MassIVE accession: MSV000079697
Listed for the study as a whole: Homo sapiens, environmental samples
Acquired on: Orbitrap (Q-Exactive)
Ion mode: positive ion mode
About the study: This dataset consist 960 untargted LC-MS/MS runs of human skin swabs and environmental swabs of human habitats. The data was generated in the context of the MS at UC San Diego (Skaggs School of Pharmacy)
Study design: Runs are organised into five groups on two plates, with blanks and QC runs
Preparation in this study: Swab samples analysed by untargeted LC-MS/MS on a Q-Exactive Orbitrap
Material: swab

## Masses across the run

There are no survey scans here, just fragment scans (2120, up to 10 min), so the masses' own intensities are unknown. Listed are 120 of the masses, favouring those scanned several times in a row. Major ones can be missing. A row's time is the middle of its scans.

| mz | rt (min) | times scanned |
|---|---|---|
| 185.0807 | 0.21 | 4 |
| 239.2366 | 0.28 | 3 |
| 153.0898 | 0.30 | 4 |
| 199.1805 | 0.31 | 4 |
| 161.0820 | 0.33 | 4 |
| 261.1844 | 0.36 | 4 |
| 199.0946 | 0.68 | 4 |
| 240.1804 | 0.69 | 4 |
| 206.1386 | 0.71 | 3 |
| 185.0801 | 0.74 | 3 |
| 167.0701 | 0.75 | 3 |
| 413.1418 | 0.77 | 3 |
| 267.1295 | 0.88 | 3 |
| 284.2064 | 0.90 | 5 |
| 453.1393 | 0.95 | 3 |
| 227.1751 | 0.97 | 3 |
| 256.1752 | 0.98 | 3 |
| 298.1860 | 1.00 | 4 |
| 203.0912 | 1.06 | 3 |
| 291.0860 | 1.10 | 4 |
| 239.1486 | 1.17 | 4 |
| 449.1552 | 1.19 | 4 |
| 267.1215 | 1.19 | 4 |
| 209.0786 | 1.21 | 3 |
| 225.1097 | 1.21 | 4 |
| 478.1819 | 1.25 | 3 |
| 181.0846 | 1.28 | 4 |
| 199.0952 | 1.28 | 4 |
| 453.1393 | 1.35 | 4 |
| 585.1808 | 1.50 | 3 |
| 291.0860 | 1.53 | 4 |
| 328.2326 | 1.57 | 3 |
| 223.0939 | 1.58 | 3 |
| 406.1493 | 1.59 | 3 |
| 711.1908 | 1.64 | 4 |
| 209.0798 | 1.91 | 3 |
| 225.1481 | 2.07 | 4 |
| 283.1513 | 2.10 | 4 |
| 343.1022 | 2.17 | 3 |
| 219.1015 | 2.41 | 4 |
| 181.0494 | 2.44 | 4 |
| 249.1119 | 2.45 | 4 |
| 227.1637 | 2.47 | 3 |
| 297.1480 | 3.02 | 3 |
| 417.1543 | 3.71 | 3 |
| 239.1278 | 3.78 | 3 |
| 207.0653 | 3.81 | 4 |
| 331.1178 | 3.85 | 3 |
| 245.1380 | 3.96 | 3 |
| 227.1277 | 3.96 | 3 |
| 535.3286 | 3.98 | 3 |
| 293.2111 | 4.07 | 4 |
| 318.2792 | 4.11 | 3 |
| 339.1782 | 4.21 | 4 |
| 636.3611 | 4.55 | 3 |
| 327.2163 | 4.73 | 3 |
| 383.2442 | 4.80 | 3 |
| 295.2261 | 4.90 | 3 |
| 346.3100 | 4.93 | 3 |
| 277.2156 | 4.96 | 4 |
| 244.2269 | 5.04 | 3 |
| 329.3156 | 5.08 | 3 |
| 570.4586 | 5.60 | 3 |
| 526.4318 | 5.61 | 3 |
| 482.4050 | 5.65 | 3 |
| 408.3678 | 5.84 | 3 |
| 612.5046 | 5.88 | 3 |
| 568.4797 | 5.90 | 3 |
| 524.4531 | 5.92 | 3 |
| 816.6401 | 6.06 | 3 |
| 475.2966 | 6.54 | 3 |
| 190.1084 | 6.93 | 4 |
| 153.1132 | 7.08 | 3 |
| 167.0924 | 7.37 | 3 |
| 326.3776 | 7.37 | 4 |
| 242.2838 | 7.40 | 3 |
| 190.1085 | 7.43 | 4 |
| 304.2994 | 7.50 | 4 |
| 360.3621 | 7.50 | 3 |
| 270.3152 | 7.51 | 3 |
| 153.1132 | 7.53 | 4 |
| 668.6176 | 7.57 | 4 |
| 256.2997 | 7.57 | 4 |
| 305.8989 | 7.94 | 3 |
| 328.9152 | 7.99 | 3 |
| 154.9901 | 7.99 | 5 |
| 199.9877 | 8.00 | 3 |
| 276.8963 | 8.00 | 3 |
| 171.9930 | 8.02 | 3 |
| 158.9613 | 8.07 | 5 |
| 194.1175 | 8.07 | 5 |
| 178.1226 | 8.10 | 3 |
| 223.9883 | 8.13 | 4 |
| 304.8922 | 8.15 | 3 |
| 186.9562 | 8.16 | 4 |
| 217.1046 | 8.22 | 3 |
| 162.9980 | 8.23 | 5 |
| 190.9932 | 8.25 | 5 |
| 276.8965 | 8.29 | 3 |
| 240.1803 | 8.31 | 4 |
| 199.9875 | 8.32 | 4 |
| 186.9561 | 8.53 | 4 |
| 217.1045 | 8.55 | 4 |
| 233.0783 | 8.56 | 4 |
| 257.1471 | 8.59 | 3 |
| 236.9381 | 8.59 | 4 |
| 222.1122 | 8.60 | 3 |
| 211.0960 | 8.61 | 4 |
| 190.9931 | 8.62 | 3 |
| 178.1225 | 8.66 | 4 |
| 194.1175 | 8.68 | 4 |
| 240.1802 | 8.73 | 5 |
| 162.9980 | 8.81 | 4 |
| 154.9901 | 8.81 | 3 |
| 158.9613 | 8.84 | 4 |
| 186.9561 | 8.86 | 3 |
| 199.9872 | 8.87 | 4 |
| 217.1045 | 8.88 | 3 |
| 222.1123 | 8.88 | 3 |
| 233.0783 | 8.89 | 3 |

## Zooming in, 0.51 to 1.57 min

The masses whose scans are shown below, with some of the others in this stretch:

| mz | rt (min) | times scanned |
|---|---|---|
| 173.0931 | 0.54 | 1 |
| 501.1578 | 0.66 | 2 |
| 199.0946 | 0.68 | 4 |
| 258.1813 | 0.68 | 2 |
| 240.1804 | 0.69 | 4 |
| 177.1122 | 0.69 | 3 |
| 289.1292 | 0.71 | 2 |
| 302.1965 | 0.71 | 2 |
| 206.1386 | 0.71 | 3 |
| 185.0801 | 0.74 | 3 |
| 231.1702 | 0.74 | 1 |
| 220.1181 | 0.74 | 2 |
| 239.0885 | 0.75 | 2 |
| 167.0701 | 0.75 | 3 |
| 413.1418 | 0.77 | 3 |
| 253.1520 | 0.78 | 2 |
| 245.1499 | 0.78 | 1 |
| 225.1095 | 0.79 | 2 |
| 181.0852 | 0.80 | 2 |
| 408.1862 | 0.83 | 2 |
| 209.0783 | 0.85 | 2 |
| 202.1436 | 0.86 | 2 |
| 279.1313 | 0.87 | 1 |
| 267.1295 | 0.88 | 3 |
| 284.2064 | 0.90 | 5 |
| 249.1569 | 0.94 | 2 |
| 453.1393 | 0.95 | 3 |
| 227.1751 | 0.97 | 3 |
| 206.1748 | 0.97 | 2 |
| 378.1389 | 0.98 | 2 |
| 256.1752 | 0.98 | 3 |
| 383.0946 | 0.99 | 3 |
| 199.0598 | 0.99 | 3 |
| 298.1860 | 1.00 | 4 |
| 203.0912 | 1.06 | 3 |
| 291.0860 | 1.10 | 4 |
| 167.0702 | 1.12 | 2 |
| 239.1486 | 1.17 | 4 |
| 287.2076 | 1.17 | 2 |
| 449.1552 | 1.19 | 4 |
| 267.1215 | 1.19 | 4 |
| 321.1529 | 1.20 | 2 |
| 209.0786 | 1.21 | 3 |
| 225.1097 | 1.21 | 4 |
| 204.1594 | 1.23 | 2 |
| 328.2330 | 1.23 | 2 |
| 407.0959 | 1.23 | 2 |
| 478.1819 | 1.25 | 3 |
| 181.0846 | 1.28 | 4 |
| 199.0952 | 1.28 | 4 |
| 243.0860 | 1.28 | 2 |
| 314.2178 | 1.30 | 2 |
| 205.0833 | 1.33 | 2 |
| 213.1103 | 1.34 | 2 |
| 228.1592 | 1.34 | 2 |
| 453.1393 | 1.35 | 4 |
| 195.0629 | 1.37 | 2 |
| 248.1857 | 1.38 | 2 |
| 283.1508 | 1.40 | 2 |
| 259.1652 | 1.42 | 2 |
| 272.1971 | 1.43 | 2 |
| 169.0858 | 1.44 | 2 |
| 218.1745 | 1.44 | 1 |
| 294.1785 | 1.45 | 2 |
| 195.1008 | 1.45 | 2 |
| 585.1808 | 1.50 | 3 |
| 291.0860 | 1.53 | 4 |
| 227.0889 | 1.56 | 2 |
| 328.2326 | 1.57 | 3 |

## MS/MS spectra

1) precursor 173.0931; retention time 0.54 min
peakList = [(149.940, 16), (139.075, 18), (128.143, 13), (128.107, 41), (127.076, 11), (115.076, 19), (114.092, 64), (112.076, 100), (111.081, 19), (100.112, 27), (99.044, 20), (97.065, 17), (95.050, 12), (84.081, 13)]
C7H13N2O3+; most likely C7H12N2O3 as [M+H]+. No structure assigned.
Assigned peaks: m/z 115.076 C6H11O2+ loss of CH2N2O; m/z 114.092 C6H12NO+ loss of CHNO2; m/z 112.076 C6H10NO+ loss of CH3NO2; m/z 99.044 C5H7O2+ loss of C2H6N2O; m/z 97.065 C6H9O+ loss of CH4N2O2; m/z 95.050 C6H7O+ loss of CH6N2O2; m/z 84.081 C5H10N+ loss of C2H3NO3

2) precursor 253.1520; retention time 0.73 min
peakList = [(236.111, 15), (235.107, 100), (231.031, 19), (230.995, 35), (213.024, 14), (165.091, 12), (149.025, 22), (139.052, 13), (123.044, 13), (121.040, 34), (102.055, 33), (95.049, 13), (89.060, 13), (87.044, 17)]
Small ions: 102.055 C4H8NO2+, 89.060 C4H9O2+, 87.044 C4H7O2+.

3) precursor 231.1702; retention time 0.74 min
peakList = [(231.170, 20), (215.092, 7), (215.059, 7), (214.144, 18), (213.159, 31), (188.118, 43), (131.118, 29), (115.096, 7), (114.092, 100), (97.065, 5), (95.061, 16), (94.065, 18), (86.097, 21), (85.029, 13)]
C11H23N2O3+; most likely C11H22N2O3 as [M+H]+. No structure assigned.
Assigned peaks: m/z 231.170 C11H23N2O3+ (precursor); m/z 214.144 C11H20NO3+ loss of NH3; m/z 213.159 C11H21N2O2+ loss of H2O; m/z 131.118 C6H15N2O+; m/z 114.092 C6H12NO+; m/z 97.065 C6H9O+; m/z 95.061 C5H7N2+; m/z 94.065 C6H8N+; m/z 86.097 C5H12N+; m/z 85.029 C4H5O2+

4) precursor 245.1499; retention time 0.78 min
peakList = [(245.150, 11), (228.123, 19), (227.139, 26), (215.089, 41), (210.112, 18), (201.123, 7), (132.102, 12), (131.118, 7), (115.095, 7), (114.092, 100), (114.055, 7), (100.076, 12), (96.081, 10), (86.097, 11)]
C11H21N2O4+; most likely C11H20N2O4 as [M+H]+. No structure assigned.
Assigned peaks: m/z 245.150 C11H21N2O4+ (precursor); m/z 228.123 C11H18NO4+ loss of NH3; m/z 227.139 C11H19N2O3+ loss of H2O; m/z 210.112 C11H16NO3+ loss of H2O + NH3; m/z 201.123 C9H17N2O3+ loss of C2H4O; m/z 132.102 C6H14NO2+; m/z 131.118 C6H15N2O+; m/z 114.092 C6H12NO+; m/z 114.055 C5H8NO2+; m/z 100.076 C5H10NO+; m/z 96.081 C6H10N+; m/z 86.097 C5H12N+

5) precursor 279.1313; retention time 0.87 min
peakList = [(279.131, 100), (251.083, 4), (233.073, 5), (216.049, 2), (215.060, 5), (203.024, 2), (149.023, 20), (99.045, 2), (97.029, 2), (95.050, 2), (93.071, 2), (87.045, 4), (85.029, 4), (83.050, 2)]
Small ions: 99.045 C5H7O2+.

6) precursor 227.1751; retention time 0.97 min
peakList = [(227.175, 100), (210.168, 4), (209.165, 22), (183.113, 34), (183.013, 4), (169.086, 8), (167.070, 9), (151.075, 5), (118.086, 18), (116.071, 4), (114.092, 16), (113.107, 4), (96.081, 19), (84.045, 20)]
Ion formula C12H23N2O2+; adduct and structure open.
Assigned peaks: m/z 227.175 C12H23N2O2+ (precursor); m/z 209.165 C12H21N2O+ loss of H2O; m/z 183.113 C9H15N2O2+ loss of C3H8; m/z 118.086 C5H12NO2+; m/z 116.071 C5H10NO2+; m/z 114.092 C6H12NO+; m/z 113.107 C6H13N2+; m/z 96.081 C6H10N+; m/z 84.045 C4H6NO+

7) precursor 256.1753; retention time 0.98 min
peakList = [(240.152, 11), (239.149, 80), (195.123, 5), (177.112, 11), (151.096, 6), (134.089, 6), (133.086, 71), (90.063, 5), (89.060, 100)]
Best structure, with high confidence: pentaethylene glycol, OCCOCCOCCOCCOCCO (C10H22O6, [M+NH4]+). Class: Organooxygen compounds.
Assigned peaks: m/z 239.149 C10H23O6+ loss of NH3; m/z 195.123 C8H19O5+ (*OCCOCCOCCOCCO); m/z 177.112 C8H17O4+ (*CCOCCOCCOCCO); m/z 151.096 C6H15O4+ (*OCCOCCOCCO); m/z 89.060 C4H9O2+ (*CCOCCO)
Candidates for C10H22O6 [M+NH4]+, with the chance of each: pentaethylene glycol, OCCOCCOCCOCCOCCO (0.91); something else (0.09)

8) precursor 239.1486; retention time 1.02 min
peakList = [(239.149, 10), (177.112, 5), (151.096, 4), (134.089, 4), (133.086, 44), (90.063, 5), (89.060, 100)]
Ion formula C10H23O6+; adduct and structure open. Class: Organooxygen compounds. May be an in-source fragment.
Assigned peaks: m/z 239.149 C10H23O6+ (precursor); m/z 177.112 C8H17O4+ loss of C2H6O2; m/z 89.060 C4H9O2+

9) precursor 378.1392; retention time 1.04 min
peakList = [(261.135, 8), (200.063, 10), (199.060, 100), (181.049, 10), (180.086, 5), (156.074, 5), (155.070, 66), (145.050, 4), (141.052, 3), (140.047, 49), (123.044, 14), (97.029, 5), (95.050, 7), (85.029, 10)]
Glucosyringic acid, COc1cc(C(=O)O)cc(OC)c1OC1OC(CO)C(O)C(O)C1O or a close isomer (C15H20O10, [M+NH4]+). Class: Tannins.
Assigned peaks: m/z 199.060 C9H11O5+; m/z 181.049 C9H9O4+; m/z 180.086 C6H14NO5+; m/z 155.070 C8H11O3+; m/z 140.047 C7H8O3+•; m/z 123.044 C7H7O2+; m/z 97.029 C5H5O2+; m/z 95.050 C6H7O+; m/z 85.029 C4H5O2+
Candidates for C15H20O10 [M+NH4]+, with the chance of each: Glucosyringic acid, COc1cc(C(=O)O)cc(OC)c1OC1OC(CO)C(O)C(O)C1O (0.40); Benzoic acid + 1O, 2MeO, O-Hex, COc1cc(C(=O)OC2OC(CO)C(O)C(O)C2O)cc(OC)c1O (0.12); something else (0.48)

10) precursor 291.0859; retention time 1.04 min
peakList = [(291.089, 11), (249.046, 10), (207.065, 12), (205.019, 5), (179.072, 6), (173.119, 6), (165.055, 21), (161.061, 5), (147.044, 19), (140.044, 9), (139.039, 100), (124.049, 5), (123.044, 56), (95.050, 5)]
Level 2: epicatechin | C15H14O6 | [M+H]+ | Oc1cc(O)c2c(c1)OC(c1ccc(O)c(O)c1)C(O)C2 Could also be 3`,4,4`,5,7-Pentahydroxyflavan (Oc1cc(O)c2c(c1)OC(c1ccc(O)c(O)c1)CC2O). Belongs to Phenylpropanoids and polyketides / Flavonoids.
Assigned peaks: m/z 291.089 C15H15O6+ (precursor); m/z 207.065 C11H11O4+ loss of C4H4O2; m/z 165.055 C9H9O3+; m/z 147.044 C9H7O2+; m/z 139.039 C7H7O3+; m/z 123.044 C7H7O2+

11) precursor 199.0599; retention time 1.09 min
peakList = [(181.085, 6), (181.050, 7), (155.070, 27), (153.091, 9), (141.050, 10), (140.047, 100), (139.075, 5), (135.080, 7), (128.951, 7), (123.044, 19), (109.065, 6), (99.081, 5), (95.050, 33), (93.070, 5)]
Level 3: C9H10O5 | [M+H]+ | Syringic acid or isomer | O(C)c1cc(C(=O)O)cc(OC)c1O.
Assigned peaks: m/z 181.050 C9H9O4+ loss of H2O; m/z 155.070 C8H11O3+ loss of CO2; m/z 140.047 C7H8O3+•; m/z 123.044 C7H7O2+ loss of C2H4O3; m/z 95.050 C6H7O+

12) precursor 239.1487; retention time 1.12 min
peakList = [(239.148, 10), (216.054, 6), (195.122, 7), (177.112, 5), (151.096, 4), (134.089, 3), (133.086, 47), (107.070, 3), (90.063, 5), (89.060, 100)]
Ion formula C10H23O6+; adduct and structure open. Class: Organooxygen compounds. May be an in-source fragment.
Assigned peaks: m/z 239.148 C10H23O6+ (precursor); m/z 195.122 C8H19O5+ loss of C2H4O; m/z 177.112 C8H17O4+ loss of C2H6O2; m/z 151.096 C6H15O4+ loss of C4H8O2; m/z 89.060 C4H9O2+

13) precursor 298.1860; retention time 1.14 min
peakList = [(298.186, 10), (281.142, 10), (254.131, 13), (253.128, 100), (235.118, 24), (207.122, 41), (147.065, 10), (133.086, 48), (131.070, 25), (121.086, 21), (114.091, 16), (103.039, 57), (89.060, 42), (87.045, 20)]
C12H28NO7+; most likely C12H24O7 as [M+NH4]+. No structure assigned.
Assigned peaks: m/z 298.186 C12H28NO7+ (precursor); m/z 253.128 C10H21O7+ loss of C2H7N; m/z 235.118 C10H19O6+; m/z 207.122 C9H19O5+ loss of C3H9NO2; m/z 147.065 C6H11O4+; m/z 131.070 C6H11O3+; m/z 121.086 C5H13O3+; m/z 103.039 C4H7O3+; m/z 89.060 C4H9O2+; m/z 87.045 C4H7O2+
Candidates for C12H24O7 [M+NH4]+, with the chance of each: CCOC(=O)COCCOCCOCCOCCO (0.48); something else (0.52)

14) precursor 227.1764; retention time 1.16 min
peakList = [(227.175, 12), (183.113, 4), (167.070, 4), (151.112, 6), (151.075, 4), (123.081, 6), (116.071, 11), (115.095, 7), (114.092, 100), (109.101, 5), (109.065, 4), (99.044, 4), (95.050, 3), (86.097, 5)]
Ion formula C12H23N2O2+; adduct and structure open. Class: Carboxylic acids and derivatives.
Assigned peaks: m/z 227.175 C12H23N2O2+ (precursor); m/z 183.113 C9H15N2O2+ loss of C3H8; m/z 151.112 C10H15O+ loss of C2H8N2O; m/z 123.081 C8H11O+; m/z 116.071 C5H10NO2+; m/z 114.092 C6H12NO+; m/z 109.101 C8H13+; m/z 86.097 C5H12N+

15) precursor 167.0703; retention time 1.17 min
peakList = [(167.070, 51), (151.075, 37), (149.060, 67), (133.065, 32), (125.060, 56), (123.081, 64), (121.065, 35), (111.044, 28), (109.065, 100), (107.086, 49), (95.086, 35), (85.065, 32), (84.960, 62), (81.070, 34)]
Ion formula C9H11O3+; adduct and structure open.
Assigned peaks: m/z 167.070 C9H11O3+ (precursor); m/z 149.060 C9H9O2+ loss of H2O; m/z 125.060 C7H9O2+ loss of C2H2O; m/z 123.081 C8H11O+ loss of CO2; m/z 121.065 C8H9O+ loss of CH2O2; m/z 111.044 C6H7O2+ loss of C3H4O; m/z 109.065 C7H9O+ loss of C2H2O2; m/z 95.086 C7H11+ loss of C2O3; m/z 85.065 C5H9O+ loss of C4H2O2; m/z 81.070 C6H9+ loss of C3H2O3

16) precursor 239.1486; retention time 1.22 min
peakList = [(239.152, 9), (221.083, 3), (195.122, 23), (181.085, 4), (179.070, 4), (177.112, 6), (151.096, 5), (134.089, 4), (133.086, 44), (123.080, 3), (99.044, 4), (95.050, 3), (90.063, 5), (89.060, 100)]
Ion formula C10H23O6+; adduct and structure open. Class: Organooxygen compounds. May be an in-source fragment.
Assigned peaks: m/z 239.152 C10H23O6+ (precursor); m/z 195.122 C8H19O5+ loss of C2H4O; m/z 177.112 C8H17O4+ loss of C2H6O2; m/z 151.096 C6H15O4+ loss of C4H8O2; m/z 99.044 C5H7O2+; m/z 89.060 C4H9O2+

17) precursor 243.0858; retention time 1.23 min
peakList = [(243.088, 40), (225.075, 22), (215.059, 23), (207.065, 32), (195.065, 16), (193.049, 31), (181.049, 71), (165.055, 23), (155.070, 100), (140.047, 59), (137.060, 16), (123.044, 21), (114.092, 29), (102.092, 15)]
C11H15O6+; most likely C11H14O6 as [M+H]+. No structure assigned. Class: Organooxygen compounds.
Assigned peaks: m/z 243.088 C11H15O6+ (precursor); m/z 225.075 C11H13O5+ loss of H2O; m/z 207.065 C11H11O4+ loss of 2 H2O; m/z 195.065 C10H11O4+ loss of CH4O2; m/z 193.049 C10H9O4+; m/z 181.049 C9H9O4+ loss of C2H6O2; m/z 165.055 C9H9O3+ loss of C2H6O3; m/z 155.070 C8H11O3+ loss of C3H4O3; m/z 140.047 C7H8O3+•; m/z 137.060 C8H9O2+; m/z 123.044 C7H7O2+
Candidates for C11H14O6 [M+H]+, with the chance of each: 2,3-dihydroxy-1-(4-hydroxy-3,5-dimethoxyphenyl)propan-1-one, COc1cc(C(=O)C(O)CO)cc(OC)c1O (0.48); methyl 2-hydroxy-2-(4-hydroxy-3,5-dimethoxyphenyl)acetate, COC(=O)C(O)c1cc(OC)c(O)c(OC)c1 (0.04); something else (0.48)

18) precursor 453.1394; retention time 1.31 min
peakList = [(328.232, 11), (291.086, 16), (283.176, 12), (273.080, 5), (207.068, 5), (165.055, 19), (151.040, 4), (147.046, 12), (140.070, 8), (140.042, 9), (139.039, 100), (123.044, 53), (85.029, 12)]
C21H25O11+; most likely C21H24O11 as [M+H]+. No structure assigned. Class: Flavonoids.
Assigned peaks: m/z 291.086 C15H15O6+; m/z 165.055 C9H9O3+; m/z 151.040 C8H7O3+; m/z 139.039 C7H7O3+; m/z 123.044 C7H7O2+; m/z 85.029 C4H5O2+
Candidates for C21H24O11 [M+H]+, with the chance of each: Catechin 7-O-glucopyranoside, OCC1OC(Oc2cc(O)c3c(c2)OC(c2ccc(O)c(O)c2)C(O)C3)C(O)C(O)C1O (0.50); Catechin-5-O-glucoside, OCC1OC(Oc2cc(O)cc3c2CC(O)C(c2ccc(O)c(O)c2)O3)C(O)C(O)C1O (0.17); Catechin 4'-O-glucopyranoside, OCC1OC(Oc2ccc(C3Oc4cc(O)cc(O)c4CC3O)cc2O)C(O)C(O)C1O (0.07); Catechin 3'-glucoside, OCC1OC(Oc2cc(C3Oc4cc(O)cc(O)c4CC3O)ccc2O)C(O)C(O)C1O (0.05); something else (0.21)

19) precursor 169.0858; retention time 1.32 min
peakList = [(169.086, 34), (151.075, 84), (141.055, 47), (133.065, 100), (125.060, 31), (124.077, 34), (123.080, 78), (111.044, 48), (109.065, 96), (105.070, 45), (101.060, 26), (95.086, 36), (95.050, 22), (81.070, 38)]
Ion formula C9H13O3+; adduct and structure open.
Assigned peaks: m/z 169.086 C9H13O3+ (precursor); m/z 151.075 C9H11O2+ loss of H2O; m/z 141.055 C7H9O3+ loss of C2H4; m/z 133.065 C9H9O+ loss of 2 H2O; m/z 125.060 C7H9O2+ loss of C2H4O; m/z 123.080 C8H11O+ loss of CH2O2; m/z 111.044 C6H7O2+ loss of C3H6O; m/z 109.065 C7H9O+ loss of C2H4O2; m/z 105.070 C8H9+ loss of CH2O2 + H2O; m/z 101.060 C5H9O2+ loss of C4H4O; m/z 95.086 C7H11+ loss of C2H2O3; m/z 95.050 C6H7O+ loss of C3H6O2; m/z 81.070 C6H9+ loss of C3H4O3

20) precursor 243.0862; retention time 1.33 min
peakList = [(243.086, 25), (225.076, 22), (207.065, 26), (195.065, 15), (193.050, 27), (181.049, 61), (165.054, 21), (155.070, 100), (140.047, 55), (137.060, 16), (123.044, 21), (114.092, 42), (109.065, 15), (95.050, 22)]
C11H15O6+; most likely C11H14O6 as [M+H]+. No structure assigned.
Assigned peaks: m/z 243.086 C11H15O6+ (precursor); m/z 225.076 C11H13O5+ loss of H2O; m/z 207.065 C11H11O4+ loss of 2 H2O; m/z 195.065 C10H11O4+ loss of CH4O2; m/z 193.050 C10H9O4+; m/z 181.049 C9H9O4+ loss of C2H6O2; m/z 165.054 C9H9O3+ loss of C2H6O3; m/z 155.070 C8H11O3+ loss of C3H4O3; m/z 140.047 C7H8O3+•; m/z 137.060 C8H9O2+; m/z 123.044 C7H7O2+; m/z 109.065 C7H9O+; m/z 95.050 C6H7O+
Candidates for C11H14O6 [M+H]+, with the chance of each: 2,3-dihydroxy-1-(4-hydroxy-3,5-dimethoxyphenyl)propan-1-one, COc1cc(C(=O)C(O)CO)cc(OC)c1O (0.44); methyl 2-hydroxy-2-(4-hydroxy-3,5-dimethoxyphenyl)acetate, COC(=O)C(O)c1cc(OC)c(O)c(OC)c1 (0.04); something else (0.52)

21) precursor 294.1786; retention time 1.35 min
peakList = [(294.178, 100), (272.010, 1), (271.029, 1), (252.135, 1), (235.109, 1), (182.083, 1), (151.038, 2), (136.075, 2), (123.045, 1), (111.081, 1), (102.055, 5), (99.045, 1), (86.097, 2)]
Ion formula C13H25N3NaO3+; adduct and structure open. Another ion of the same compound would help confirm this.
Assigned peaks: m/z 294.178 C13H25N3NaO3+ (precursor); m/z 151.038 C8H7O3+; m/z 136.075 C8H10NO+; m/z 111.081 C7H11O+; m/z 102.055 C4H8NO2+; m/z 99.045 C5H7O2+; m/z 86.097 C5H12N+

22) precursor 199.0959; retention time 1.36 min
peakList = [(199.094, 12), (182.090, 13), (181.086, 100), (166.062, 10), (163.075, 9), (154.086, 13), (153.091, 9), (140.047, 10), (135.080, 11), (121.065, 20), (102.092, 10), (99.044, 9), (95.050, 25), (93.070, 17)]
C10H15O4+; most likely C10H14O4 as [M+H]+. No structure assigned.
Assigned peaks: m/z 199.094 C10H15O4+ (precursor); m/z 181.086 C10H13O3+ loss of H2O; m/z 163.075 C10H11O2+ loss of 2 H2O; m/z 153.091 C9H13O2+ loss of CH2O2; m/z 140.047 C7H8O3+•; m/z 135.080 C9H11O+ loss of CH2O2 + H2O; m/z 121.065 C8H9O+ loss of C2H6O3; m/z 99.044 C5H7O2+; m/z 95.050 C6H7O+; m/z 93.070 C7H9+

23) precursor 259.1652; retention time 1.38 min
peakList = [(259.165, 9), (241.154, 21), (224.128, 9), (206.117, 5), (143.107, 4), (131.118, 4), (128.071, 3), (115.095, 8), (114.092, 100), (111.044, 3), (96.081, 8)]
C12H23N2O4+; most likely C12H22N2O4 as [M+H]+. No structure assigned. Class: Fatty Acyls.
Assigned peaks: m/z 259.165 C12H23N2O4+ (precursor); m/z 241.154 C12H21N2O3+ loss of H2O; m/z 224.128 C12H18NO3+ loss of H2O + NH3; m/z 206.117 C12H16NO2+ loss of 2 H2O + NH3; m/z 114.092 C6H12NO+; m/z 96.081 C6H10N+
Candidates for C12H22N2O4 [M+H]+, with the chance of each: NC(=O)CCCCCNC(=O)CCCCC(=O)O (in silico) (0.15); something else (0.85)

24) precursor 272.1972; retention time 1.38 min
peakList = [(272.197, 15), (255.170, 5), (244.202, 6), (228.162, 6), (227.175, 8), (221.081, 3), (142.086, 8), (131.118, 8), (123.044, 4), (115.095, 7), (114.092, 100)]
Ion formula C13H26N3O3+; adduct and structure open.
Assigned peaks: m/z 272.197 C13H26N3O3+ (precursor); m/z 255.170 C13H23N2O3+ loss of NH3; m/z 244.202 C12H26N3O2+ loss of CO; m/z 227.175 C12H23N2O2+ loss of CH3NO; m/z 142.086 C7H12NO2+; m/z 131.118 C6H15N2O+; m/z 114.092 C6H12NO+
Candidates for C13H25N3O3 [M+H]+, with the chance of each: NC(=O)CCCCCNC(=O)CCCCCNC=O (in silico) (0.10); something else (0.90)

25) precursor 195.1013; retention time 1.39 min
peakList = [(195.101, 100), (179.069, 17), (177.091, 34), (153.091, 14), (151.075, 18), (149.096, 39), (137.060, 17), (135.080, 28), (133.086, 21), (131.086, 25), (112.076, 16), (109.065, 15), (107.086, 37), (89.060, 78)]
Ion formula C11H15O3+; adduct and structure open.
Assigned peaks: m/z 195.101 C11H15O3+ (precursor); m/z 177.091 C11H13O2+ loss of H2O; m/z 153.091 C9H13O2+ loss of C2H2O; m/z 151.075 C9H11O2+ loss of C2H4O; m/z 149.096 C10H13O+ loss of CH2O2; m/z 137.060 C8H9O2+ loss of C3H6O; m/z 135.080 C9H11O+ loss of C2H4O2; m/z 131.086 C10H11+ loss of CH2O2 + H2O; m/z 109.065 C7H9O+ loss of C4H6O2; m/z 107.086 C8H11+ loss of C3H4O3

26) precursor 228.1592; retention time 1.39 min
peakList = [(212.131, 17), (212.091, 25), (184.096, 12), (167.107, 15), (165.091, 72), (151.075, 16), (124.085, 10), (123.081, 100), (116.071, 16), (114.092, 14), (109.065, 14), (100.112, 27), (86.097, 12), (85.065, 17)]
Ion formula C12H22NO3+; adduct and structure open.
Assigned peaks: m/z 184.096 C9H14NO3+ loss of C3H8; m/z 167.107 C10H15O2+ loss of C2H7NO; m/z 165.091 C10H13O2+; m/z 151.075 C9H11O2+; m/z 123.081 C8H11O+; m/z 109.065 C7H9O+; m/z 85.065 C5H9O+

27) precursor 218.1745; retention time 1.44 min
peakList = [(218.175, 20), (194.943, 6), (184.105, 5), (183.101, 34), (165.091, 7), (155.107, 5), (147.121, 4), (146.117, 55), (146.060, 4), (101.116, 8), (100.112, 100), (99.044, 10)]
C11H24NO3+; most likely C11H23NO3 as [M+H]+. No structure assigned.
Assigned peaks: m/z 218.175 C11H24NO3+ (precursor); m/z 155.107 C9H15O2+; m/z 146.117 C7H16NO2+ loss of C4H8O; m/z 100.112 C6H14N+; m/z 99.044 C5H7O2+

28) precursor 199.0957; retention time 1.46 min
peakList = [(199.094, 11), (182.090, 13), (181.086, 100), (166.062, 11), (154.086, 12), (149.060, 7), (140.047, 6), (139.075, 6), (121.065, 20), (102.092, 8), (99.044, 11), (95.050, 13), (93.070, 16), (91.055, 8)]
Ion formula C10H15O4+; adduct and structure open.
Assigned peaks: m/z 199.094 C10H15O4+ (precursor); m/z 181.086 C10H13O3+ loss of H2O; m/z 166.062 C9H10O3+•; m/z 149.060 C9H9O2+; m/z 139.075 C8H11O2+ loss of C2H4O2; m/z 121.065 C8H9O+ loss of C2H6O3; m/z 99.044 C5H7O2+; m/z 95.050 C6H7O+; m/z 93.070 C7H9+; m/z 91.055 C7H7+

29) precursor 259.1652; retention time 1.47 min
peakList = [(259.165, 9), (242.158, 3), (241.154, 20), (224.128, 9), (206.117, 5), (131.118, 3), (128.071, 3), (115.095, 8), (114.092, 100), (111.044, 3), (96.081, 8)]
C12H23N2O4+; most likely C12H22N2O4 as [M+H]+. No structure assigned.
Assigned peaks: m/z 259.165 C12H23N2O4+ (precursor); m/z 241.154 C12H21N2O3+ loss of H2O; m/z 224.128 C12H18NO3+ loss of H2O + NH3; m/z 206.117 C12H16NO2+ loss of 2 H2O + NH3; m/z 114.092 C6H12NO+; m/z 96.081 C6H10N+
Candidates for C12H22N2O4 [M+H]+, with the chance of each: NC(=O)CCCCCNC(=O)CCCCC(=O)O (in silico) (0.15); something else (0.85)

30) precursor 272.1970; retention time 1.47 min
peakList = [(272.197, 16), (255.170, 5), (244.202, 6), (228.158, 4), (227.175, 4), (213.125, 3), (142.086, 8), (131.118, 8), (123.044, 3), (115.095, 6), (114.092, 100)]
Ion formula C13H26N3O3+; adduct and structure open.
Assigned peaks: m/z 272.197 C13H26N3O3+ (precursor); m/z 255.170 C13H23N2O3+ loss of NH3; m/z 244.202 C12H26N3O2+ loss of CO; m/z 227.175 C12H23N2O2+ loss of CH3NO; m/z 142.086 C7H12NO2+; m/z 131.118 C6H15N2O+; m/z 114.092 C6H12NO+

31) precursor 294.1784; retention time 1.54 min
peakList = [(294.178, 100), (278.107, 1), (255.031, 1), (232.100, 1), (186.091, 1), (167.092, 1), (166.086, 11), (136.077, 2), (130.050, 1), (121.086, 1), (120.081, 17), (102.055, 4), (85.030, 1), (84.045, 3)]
Ion formula C13H25N3NaO3+; adduct and structure open. Another ion of the same compound would help confirm this.
Assigned peaks: m/z 294.178 C13H25N3NaO3+ (precursor); m/z 166.086 C9H12NO2+; m/z 130.050 C5H8NO3+; m/z 120.081 C8H10N+; m/z 102.055 C4H8NO2+; m/z 84.045 C4H6NO+

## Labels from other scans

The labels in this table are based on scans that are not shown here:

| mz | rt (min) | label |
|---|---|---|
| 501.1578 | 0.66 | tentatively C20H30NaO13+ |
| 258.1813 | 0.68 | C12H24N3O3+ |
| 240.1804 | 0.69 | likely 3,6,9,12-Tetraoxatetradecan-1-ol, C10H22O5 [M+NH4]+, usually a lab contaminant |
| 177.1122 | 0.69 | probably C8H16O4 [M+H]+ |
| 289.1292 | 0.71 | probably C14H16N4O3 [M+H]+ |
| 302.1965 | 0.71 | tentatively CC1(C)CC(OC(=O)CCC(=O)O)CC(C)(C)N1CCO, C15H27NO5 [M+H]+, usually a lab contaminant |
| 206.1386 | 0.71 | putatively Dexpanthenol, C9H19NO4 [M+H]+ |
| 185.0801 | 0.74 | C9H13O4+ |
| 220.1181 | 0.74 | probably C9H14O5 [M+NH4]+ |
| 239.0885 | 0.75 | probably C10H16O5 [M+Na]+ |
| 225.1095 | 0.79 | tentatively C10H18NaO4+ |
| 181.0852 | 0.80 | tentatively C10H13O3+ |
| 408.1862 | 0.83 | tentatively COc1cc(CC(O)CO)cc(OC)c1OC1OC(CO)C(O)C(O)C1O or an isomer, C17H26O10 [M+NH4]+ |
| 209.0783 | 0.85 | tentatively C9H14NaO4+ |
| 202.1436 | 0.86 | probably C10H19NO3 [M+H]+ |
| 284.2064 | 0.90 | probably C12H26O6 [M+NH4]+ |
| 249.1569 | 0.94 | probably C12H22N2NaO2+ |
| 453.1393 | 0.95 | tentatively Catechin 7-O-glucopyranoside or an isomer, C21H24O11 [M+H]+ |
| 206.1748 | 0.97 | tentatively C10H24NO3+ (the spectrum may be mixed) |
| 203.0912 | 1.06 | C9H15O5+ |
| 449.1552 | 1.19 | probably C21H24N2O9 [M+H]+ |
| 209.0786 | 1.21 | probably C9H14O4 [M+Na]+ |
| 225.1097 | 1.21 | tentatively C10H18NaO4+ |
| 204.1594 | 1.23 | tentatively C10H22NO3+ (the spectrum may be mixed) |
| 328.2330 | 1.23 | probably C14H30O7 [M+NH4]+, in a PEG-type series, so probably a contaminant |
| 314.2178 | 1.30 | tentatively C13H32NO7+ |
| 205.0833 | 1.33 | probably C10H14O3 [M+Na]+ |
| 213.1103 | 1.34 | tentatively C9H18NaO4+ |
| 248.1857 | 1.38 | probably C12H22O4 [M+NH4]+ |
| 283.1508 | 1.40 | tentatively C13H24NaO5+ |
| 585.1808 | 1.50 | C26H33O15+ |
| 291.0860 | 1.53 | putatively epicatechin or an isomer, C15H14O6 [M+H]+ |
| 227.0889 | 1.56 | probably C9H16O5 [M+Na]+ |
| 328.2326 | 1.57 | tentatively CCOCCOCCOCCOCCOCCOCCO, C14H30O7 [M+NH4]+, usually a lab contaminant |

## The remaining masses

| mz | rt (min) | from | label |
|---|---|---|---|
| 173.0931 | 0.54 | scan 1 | probably C7H12N2O3 [M+H]+ |
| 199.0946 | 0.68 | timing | probably [M+Na]+ of the molecule that gives 177.1122 (C8H16O4) |
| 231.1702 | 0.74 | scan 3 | probably C11H22N2O3 [M+H]+ |
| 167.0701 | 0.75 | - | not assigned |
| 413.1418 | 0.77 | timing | probably [M+Na]+ of the molecule that gives 408.1862 (tentatively COc1cc(CC(O)CO)cc(OC)c1OC1OC(CO)C(O)C(O)C1O or an isomer) |
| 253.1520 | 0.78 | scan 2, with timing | probably [M+Na]+ of the molecule that gives 231.1702 (C11H22N2O3) |
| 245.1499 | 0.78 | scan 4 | probably C11H20N2O4 [M+H]+ |
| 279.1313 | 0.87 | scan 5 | not assigned |
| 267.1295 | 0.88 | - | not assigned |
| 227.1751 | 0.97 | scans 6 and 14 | C12H23N2O2+ |
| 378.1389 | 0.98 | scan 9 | Glucosyringic acid or an isomer, C15H20O10 [M+NH4]+ |
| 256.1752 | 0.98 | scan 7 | pentaethylene glycol, C10H22O6 [M+NH4]+, usually a lab contaminant |
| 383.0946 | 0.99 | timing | probably [M+Na]+ of the molecule that gives 378.1389 (Glucosyringic acid or an isomer) |
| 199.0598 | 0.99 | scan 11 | tentatively Syringic acid or an isomer, C9H10O5 [M+H]+ |
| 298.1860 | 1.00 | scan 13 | probably C12H24O7 [M+NH4]+ |
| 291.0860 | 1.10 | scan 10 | putatively epicatechin or an isomer, C15H14O6 [M+H]+ |
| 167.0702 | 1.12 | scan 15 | C9H11O3+ |
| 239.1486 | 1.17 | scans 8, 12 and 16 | C10H23O6+ |
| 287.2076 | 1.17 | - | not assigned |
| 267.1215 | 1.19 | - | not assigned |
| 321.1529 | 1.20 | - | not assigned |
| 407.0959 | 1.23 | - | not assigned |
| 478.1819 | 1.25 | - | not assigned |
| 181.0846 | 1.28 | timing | probably [M+H-H2O]+ of the molecule that gives 199.0952 (C10H14O4) |
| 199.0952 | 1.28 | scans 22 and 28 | probably C10H14O4 [M+H]+ |
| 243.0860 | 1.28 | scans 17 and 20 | probably C11H14O6 [M+H]+ |
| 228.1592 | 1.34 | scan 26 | C12H22NO3+ |
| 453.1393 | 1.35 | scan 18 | probably C21H24O11 [M+H]+ |
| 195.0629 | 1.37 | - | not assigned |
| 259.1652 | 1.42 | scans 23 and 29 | probably C12H22N2O4 [M+H]+ |
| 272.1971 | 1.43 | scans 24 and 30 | C13H26N3O3+ |
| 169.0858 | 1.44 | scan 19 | C9H13O3+ |
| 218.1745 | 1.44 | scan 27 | probably C11H23NO3 [M+H]+ |
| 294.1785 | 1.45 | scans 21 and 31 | probably C13H25N3NaO3+ |
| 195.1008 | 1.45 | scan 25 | C11H15O3+ |

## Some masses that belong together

- At 0.69 min, 2 masses probably come from one molecule, C8H16O4: 177.1122 [M+H]+ and 199.0946 [M+Na]+.
- At 0.74 min, 2 masses probably come from one molecule, C11H22N2O3: 231.1702 [M+H]+ and 253.1520 [M+Na]+.
- At 0.83 min, 2 masses probably come from one molecule, tentatively COc1cc(CC(O)CO)cc(OC)c1OC1OC(CO)C(O)C(O)C1O or an isomer (C17H26O10): 408.1862 [M+NH4]+ and 413.1418 [M+Na]+.
- At 0.98 min, 2 masses probably come from one molecule, Glucosyringic acid or an isomer (C15H20O10): 378.1389 [M+NH4]+ and 383.0946 [M+Na]+.
- At 1.28 min, 2 masses probably come from one molecule, C10H14O4: 199.0952 [M+H]+ and 181.0846 [M+H-H2O]+.